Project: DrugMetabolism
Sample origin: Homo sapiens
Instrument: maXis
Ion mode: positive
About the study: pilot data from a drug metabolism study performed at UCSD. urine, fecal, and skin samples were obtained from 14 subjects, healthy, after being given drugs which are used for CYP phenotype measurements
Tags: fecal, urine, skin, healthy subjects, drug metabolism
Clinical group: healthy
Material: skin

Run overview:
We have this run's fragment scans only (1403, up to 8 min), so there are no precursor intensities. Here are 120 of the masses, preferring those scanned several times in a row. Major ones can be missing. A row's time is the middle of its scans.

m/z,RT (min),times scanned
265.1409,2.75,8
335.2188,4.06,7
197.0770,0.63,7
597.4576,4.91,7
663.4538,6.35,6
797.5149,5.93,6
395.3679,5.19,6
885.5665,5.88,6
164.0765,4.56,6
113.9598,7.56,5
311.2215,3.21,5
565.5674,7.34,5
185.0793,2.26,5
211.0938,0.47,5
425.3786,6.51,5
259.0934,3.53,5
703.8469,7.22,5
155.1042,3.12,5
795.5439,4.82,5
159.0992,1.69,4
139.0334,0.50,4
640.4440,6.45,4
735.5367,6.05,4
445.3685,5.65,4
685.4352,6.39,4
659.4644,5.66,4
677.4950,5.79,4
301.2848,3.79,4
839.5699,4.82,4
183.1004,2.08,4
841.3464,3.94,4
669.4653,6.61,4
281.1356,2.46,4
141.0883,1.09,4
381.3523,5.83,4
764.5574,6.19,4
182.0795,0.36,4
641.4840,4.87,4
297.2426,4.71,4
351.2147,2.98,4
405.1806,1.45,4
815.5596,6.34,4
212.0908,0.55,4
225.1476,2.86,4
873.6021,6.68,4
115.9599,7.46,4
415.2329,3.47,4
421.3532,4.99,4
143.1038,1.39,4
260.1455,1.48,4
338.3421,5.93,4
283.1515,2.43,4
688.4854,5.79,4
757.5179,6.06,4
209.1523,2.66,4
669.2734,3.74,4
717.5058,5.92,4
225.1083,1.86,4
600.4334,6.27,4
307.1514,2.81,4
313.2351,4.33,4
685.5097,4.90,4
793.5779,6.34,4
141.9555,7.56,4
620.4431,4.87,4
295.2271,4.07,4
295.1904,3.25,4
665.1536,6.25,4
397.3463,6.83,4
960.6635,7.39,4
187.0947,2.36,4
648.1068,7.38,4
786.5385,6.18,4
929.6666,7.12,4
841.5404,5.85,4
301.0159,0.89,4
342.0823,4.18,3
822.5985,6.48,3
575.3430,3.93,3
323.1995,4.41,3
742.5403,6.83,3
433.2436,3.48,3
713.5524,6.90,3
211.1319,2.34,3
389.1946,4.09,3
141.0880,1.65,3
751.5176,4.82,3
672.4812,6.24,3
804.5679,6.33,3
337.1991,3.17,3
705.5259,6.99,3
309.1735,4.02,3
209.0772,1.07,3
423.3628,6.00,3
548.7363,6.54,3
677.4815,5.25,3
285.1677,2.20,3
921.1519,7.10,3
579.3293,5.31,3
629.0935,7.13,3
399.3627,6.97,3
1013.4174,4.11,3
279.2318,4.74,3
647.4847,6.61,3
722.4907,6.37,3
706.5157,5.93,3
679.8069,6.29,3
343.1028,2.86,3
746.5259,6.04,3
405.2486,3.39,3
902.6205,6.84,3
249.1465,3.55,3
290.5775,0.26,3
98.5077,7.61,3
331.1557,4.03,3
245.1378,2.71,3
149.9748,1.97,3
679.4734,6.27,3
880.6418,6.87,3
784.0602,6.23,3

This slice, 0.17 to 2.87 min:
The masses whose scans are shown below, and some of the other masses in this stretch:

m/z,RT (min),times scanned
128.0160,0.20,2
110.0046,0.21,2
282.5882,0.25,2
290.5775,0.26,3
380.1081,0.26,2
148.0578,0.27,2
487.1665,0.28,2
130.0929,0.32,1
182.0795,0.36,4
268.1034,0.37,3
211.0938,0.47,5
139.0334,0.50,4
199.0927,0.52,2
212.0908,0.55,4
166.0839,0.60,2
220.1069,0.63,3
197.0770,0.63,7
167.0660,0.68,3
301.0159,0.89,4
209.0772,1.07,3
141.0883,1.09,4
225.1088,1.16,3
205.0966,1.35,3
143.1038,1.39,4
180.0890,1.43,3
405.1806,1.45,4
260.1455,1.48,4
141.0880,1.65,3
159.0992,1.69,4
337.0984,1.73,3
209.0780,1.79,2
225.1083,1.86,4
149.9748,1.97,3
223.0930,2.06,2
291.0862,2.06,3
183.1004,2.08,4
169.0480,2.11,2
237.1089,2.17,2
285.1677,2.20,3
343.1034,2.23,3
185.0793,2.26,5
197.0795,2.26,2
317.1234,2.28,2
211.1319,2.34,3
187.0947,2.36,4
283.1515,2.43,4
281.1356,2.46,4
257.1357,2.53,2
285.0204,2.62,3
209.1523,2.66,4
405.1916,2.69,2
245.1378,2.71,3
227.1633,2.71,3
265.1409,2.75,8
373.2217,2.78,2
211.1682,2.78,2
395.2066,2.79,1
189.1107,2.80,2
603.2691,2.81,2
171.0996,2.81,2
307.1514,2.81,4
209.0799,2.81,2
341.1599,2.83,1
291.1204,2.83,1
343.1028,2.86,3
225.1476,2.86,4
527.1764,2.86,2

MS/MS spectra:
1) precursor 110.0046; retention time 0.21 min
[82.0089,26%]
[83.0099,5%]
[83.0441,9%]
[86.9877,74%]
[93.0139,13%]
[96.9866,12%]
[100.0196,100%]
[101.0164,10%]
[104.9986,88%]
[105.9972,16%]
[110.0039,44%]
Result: Best ion formula, uncertain: C5H4NS+. Another ion of the same compound would help confirm this. Much of the strong signal is not assigned to this ion.

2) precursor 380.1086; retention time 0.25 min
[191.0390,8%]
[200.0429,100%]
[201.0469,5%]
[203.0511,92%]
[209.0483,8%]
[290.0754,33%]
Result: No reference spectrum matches. Tentative formulas, best first: C17H22N3O3S2+, score 0.31. Neutral losses: C6H12O6 to 200.0429.

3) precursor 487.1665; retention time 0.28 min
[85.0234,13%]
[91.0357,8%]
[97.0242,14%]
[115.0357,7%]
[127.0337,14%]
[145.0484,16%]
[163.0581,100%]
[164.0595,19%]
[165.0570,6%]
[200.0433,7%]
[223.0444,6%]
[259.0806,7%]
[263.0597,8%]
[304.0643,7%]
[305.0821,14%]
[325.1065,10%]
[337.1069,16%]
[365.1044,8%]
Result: Composition C18H31O15+; not identified further. This scan alone may not settle the call. Estimated probability 0.96.
Assigned peaks:
  145.0484 C6H9O4+
  163.0581 C6H11O5+
  223.0444 C7H11O8+
  259.0806 C11H15O7+
  263.0597 C6H15O11+
  305.0821 C12H17O9+
  365.1044 C14H21O11+

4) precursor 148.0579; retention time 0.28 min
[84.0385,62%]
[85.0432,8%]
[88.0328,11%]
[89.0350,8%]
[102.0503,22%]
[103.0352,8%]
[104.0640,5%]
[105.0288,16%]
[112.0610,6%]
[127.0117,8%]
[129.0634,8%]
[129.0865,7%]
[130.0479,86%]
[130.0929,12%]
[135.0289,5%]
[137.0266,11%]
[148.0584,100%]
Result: Best ion formula, uncertain: C3H11NNaO4+. Another ion of the same compound would help confirm this.

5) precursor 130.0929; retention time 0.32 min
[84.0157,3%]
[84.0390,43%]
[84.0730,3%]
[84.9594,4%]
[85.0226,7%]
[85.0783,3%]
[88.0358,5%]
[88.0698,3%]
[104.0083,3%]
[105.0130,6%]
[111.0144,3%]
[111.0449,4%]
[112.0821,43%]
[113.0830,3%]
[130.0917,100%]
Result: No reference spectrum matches. No confident formula. Neutral losses: H2O to 112.0821.

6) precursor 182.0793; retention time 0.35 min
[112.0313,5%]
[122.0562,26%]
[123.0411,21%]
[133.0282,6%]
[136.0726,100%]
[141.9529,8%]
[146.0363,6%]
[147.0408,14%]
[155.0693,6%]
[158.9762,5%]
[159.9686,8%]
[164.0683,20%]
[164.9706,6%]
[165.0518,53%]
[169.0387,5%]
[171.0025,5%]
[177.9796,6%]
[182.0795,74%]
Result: Best ion formula, uncertain: C9H12NO3+.

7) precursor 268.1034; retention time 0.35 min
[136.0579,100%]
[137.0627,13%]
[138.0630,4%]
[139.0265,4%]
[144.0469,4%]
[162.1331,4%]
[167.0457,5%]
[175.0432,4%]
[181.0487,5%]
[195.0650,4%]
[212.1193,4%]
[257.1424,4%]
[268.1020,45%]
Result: Best ion formula, uncertain: C10H14N5O4+. Estimated probability 0.68. Likely class: Purine nucleosides.
Assigned peaks:
  167.0457 C7H7N2O3+
  268.1020 precursor
Possible structures for C10H13N5O4 [M+H]+ (probability):
  Adenosine, Nc1ncnc2c1ncn2C1OC(CO)C(O)C1O (10%)
  not listed (90%)

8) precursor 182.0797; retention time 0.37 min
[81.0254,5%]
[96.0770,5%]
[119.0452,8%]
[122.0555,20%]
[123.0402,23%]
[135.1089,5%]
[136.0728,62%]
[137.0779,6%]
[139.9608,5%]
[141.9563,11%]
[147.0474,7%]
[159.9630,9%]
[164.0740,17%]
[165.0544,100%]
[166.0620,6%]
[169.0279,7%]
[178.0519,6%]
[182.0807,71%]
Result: Composition C9H12NO3+; not identified further. This scan alone may not settle the call.

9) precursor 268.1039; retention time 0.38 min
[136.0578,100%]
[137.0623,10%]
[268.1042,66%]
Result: [M+H]+ of C10H13N5O4; a weak lead is Adenosine, Nc1ncnc2c1ncn2C1OC(CO)C(O)C1O or something close to it. This scan alone may not settle the call. Estimated probability 0.61.
Possible structures for C10H13N5O4 [M+H]+ (probability):
  Adenosine, Nc1ncnc2c1ncn2C1OC(CO)C(O)C1O (30%)
  not listed (70%)

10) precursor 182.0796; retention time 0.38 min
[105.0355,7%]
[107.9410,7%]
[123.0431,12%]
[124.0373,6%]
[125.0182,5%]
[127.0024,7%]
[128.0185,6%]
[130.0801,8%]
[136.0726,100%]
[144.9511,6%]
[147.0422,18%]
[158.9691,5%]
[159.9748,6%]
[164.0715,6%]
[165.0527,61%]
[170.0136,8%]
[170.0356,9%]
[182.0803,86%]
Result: Composition C9H12NO3+; not identified further. This scan alone may not settle the call.

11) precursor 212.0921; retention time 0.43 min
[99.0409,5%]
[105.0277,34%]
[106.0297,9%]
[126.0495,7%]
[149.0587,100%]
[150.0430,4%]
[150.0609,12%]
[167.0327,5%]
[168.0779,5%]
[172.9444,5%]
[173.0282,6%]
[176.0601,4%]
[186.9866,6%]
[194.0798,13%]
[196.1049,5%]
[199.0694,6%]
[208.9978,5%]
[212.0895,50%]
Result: Ion C10H14NO4+, likely [M+NH4]+ of C10H10O4; structure open. Estimated probability 0.73.
Assigned peaks:
  149.0587 C9H9O2+ (loss of CH5NO2)
  167.0327 C8H7O4+ (loss of C2H7N)
  194.0798 C10H12NO3+ (loss of H2O)
  212.0895 precursor
Possible structures for C10H10O4 [M+NH4]+ (probability):
  2-formyloxyethyl benzoate, O=COCCOC(=O)c1ccccc1 (in silico) (19%)
  not listed (81%)

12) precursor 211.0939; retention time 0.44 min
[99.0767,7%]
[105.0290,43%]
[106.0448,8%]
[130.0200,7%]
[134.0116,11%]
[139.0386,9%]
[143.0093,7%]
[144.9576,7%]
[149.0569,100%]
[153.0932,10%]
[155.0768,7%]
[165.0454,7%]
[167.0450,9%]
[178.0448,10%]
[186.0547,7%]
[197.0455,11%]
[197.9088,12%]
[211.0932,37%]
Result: Composition C11H15O4+; not identified further. This scan alone may not settle the call. Much of the strong signal is not assigned to this ion.

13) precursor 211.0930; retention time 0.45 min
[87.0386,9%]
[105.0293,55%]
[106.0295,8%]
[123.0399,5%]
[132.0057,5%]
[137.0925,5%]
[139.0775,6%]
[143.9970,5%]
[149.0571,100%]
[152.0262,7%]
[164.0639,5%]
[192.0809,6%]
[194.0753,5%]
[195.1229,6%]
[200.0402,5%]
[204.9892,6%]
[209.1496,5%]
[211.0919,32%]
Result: Best ion formula, uncertain: C9H16NaO4+. This scan alone may not settle the call. Estimated probability 0.80.
Assigned peaks:
  105.0293 C5H6NaO+
  123.0399 C5H8NaO2+ (loss of C4H8O2)
  137.0925 C7H14NaO+ (loss of C2H2O3)
  149.0571 C7H10NaO2+ (loss of C2H6O2)
  211.0919 precursor

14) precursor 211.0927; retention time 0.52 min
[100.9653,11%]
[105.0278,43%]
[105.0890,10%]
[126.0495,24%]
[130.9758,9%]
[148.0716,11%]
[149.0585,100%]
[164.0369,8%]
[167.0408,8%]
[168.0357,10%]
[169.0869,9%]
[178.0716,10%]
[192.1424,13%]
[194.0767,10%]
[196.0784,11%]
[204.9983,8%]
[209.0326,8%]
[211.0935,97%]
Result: Best ion formula, uncertain: C9H16NaO4+. This scan alone may not settle the call.

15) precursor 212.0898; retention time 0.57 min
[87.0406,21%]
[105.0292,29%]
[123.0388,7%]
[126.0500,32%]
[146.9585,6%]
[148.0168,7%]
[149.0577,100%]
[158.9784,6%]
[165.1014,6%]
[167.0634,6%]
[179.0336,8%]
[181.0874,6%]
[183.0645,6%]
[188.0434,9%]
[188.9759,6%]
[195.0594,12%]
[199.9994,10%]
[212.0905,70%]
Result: Ion C10H14NO4+, likely [M+NH4]+ of C10H10O4; structure open.

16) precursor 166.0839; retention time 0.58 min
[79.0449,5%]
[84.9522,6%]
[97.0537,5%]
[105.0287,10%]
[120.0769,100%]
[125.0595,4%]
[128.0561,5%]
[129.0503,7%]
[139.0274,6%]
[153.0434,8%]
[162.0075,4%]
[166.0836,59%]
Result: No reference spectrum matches. Tentative formulas, best first: C4H12N3O4+, score 0.09. Neutral losses: CH2O2 to 120.0769.

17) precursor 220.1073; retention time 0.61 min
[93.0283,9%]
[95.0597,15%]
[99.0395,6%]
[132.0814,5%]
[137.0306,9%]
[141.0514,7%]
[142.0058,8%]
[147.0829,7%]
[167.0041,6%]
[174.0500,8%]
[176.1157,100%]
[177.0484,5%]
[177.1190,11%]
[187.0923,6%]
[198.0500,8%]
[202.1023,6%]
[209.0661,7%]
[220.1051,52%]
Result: Best ion formula, uncertain: C11H14N3O2+. The call may need more than this one scan. Estimated probability 0.70.
Assigned peaks:
  95.0597 C5H7N2+
  132.0814 C9H10N+ (loss of C2H4N2O2)
  176.1157 C10H14N3+ (loss of CO2)
  220.1051 precursor

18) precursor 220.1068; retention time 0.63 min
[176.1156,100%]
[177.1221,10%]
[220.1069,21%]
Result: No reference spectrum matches. Tentative formulas, best first: C11H14N3O2+, score 0.16. Neutral losses: CO2 to 176.1156.

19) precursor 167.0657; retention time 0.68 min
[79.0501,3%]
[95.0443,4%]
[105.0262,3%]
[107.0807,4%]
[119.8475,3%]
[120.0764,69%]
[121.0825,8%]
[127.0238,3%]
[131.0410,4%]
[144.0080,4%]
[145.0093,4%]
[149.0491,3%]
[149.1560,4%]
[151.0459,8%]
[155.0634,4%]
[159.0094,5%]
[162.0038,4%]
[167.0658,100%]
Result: Best ion formula, uncertain: C4H11N2O5+. Another ion of the same compound would help confirm this.

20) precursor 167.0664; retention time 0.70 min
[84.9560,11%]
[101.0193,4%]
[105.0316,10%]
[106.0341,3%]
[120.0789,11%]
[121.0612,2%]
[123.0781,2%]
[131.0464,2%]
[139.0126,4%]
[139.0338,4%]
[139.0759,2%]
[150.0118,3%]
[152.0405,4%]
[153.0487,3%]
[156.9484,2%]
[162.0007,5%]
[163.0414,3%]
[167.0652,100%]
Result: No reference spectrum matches. No confident formula. Neutral losses: C2H4 to 139.0338, CH2O2 to 121.0612.

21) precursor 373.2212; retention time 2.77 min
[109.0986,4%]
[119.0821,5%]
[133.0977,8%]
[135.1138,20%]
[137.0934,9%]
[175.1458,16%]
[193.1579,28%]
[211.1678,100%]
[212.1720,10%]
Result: Ion C19H33O7+, likely [M+H]+ of C19H32O7; structure open. This scan alone may not settle the call. Estimated probability 0.75.
Assigned peaks:
  175.1458 C13H19+
  193.1579 C13H21O+
  211.1678 C13H23O2+

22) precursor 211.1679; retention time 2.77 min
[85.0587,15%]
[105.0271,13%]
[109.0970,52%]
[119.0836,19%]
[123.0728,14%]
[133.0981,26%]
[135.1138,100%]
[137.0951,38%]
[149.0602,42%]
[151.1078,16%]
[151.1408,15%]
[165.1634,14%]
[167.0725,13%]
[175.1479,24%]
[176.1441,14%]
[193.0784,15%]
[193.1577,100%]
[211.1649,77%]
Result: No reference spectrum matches. No confident formula. Neutral losses: H2O to 193.1577, CH2O2 to 165.1634. Low-mass fragments fit 165.1634 C12H21+.

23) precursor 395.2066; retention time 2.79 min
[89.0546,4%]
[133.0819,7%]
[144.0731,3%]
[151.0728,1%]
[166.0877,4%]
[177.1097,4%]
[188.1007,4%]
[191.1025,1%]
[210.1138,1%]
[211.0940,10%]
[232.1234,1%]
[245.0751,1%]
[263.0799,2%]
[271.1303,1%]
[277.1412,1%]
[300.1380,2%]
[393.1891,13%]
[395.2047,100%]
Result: Elutes with scan 21, and the two masses fit one molecule, C19H32O7, as [M+H]+ there and [M+Na]+ here. So this ion is probably C19H32NaO7+.

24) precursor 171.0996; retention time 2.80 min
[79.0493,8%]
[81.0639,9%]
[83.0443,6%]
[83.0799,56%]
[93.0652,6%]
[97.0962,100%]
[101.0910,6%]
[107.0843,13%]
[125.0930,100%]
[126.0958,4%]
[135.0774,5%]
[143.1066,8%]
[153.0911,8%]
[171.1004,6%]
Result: Composition C9H15O3+; not identified further. This scan alone may not settle the call. Much of the strong signal is not assigned to this ion.

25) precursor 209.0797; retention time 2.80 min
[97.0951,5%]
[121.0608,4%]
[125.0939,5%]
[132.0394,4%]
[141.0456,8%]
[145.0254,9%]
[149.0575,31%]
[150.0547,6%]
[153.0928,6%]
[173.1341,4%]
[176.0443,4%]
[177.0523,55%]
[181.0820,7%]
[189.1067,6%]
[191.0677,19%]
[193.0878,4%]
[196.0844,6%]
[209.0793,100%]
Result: Best ion formula, uncertain: C11H13O4+. Estimated probability 0.89.
Assigned peaks:
  125.0939 C8H13O+ (loss of C3O3)
  149.0575 C9H9O2+ (loss of C2H4O2)
  177.0523 C10H9O3+ (loss of CH4O)
  191.0677 C11H11O3+ (loss of H2O)
  209.0793 precursor

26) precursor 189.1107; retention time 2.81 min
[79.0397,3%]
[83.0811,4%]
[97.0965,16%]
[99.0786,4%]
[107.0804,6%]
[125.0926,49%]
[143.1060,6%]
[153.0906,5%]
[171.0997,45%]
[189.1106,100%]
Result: [M+H]+ of C9H16O4; best candidate, uncertain: Azelaic acid, O=C(O)CCCCCCCC(=O)O.

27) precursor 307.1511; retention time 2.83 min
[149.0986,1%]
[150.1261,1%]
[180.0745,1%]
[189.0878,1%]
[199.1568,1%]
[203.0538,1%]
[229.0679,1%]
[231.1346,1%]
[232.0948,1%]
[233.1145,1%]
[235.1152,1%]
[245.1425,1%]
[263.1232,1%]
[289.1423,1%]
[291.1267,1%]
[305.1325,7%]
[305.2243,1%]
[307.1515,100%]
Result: Best ion formula, uncertain: C15H24NaO5+.

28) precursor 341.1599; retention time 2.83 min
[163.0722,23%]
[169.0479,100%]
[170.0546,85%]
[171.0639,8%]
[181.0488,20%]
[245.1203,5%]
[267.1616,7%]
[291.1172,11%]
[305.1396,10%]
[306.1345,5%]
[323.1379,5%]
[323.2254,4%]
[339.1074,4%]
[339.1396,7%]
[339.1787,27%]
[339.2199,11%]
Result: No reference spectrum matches. Tentative formulas, best first: C18H21N4O3+, score 0.26. Neutral losses: 2 H2O to 305.1396.

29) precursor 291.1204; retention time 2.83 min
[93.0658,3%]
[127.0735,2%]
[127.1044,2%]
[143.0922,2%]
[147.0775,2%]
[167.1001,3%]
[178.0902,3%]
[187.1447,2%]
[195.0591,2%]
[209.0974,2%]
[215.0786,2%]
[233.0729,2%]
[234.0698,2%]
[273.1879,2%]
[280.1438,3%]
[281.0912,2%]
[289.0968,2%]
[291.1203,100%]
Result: Best ion formula, uncertain: C16H19O5+. The call may need more than this one scan.

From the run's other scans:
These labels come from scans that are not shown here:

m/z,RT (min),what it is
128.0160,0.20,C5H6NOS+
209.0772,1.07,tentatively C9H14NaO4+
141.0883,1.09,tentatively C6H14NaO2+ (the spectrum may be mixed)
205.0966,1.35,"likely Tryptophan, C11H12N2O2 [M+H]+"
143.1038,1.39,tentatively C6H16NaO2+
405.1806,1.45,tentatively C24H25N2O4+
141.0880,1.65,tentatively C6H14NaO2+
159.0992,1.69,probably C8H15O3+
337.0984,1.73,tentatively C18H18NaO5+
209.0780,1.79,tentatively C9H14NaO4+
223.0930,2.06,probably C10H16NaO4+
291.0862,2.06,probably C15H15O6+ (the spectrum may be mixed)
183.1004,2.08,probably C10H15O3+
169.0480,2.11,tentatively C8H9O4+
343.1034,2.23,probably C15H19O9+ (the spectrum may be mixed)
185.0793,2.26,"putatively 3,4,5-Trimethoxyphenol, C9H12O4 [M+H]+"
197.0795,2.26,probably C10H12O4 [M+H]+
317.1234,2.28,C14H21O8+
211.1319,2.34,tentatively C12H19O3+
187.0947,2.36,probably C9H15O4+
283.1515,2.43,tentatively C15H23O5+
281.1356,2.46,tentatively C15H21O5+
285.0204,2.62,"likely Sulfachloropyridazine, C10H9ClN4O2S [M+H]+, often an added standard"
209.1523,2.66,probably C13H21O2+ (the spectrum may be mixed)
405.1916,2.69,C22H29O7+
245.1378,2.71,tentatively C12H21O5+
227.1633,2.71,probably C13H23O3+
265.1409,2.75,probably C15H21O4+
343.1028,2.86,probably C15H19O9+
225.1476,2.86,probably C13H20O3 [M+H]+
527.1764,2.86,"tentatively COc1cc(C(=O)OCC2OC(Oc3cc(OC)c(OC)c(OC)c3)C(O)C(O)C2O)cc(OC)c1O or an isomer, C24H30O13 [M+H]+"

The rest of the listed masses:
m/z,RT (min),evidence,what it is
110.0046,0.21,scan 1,tentatively C5H4NS+ (the spectrum may be mixed)
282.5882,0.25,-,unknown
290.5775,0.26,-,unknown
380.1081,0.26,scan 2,unknown
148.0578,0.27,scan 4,tentatively C3H11NNaO4+
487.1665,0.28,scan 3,probably C18H31O15+
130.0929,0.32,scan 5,unknown
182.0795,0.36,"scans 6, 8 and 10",tentatively C9H12NO3+
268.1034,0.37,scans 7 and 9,"tentatively Adenosine or an isomer, C10H13N5O4 [M+H]+"
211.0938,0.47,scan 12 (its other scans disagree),probably C11H15O4+ (the spectrum may be mixed)
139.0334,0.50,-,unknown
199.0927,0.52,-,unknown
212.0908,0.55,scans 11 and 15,probably C10H10O4 [M+NH4]+
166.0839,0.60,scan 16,unknown
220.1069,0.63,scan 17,tentatively C11H14N3O2+
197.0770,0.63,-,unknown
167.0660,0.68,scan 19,tentatively C4H11N2O5+
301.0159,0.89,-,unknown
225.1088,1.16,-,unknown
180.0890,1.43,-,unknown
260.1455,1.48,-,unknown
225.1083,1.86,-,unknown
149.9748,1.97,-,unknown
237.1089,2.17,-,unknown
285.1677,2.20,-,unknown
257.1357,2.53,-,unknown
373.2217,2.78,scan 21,probably C19H32O7 [M+H]+
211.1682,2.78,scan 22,unknown
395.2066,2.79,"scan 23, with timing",probably [M+Na]+ of the molecule that gives 373.2217 (C19H32O7)
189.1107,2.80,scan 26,"tentatively Azelaic acid, C9H16O4 [M+H]+"
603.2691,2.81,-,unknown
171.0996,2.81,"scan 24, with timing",probably [M+H-H2O]+ of the molecule that gives 189.1107 (tentatively Azelaic acid)
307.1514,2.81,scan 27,tentatively C15H24NaO5+
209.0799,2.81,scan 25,tentatively C11H13O4+
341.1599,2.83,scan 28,unknown
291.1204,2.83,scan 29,tentatively C16H19O5+

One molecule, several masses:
- At 2.78 min, 2 masses probably come from one molecule, C19H32O7: 373.2217 [M+H]+ and 395.2066 [M+Na]+.
- At 2.80 min, 2 masses probably come from one molecule, tentatively Azelaic acid (C9H16O4): 189.1107 [M+H]+ and 171.0996 [M+H-H2O]+.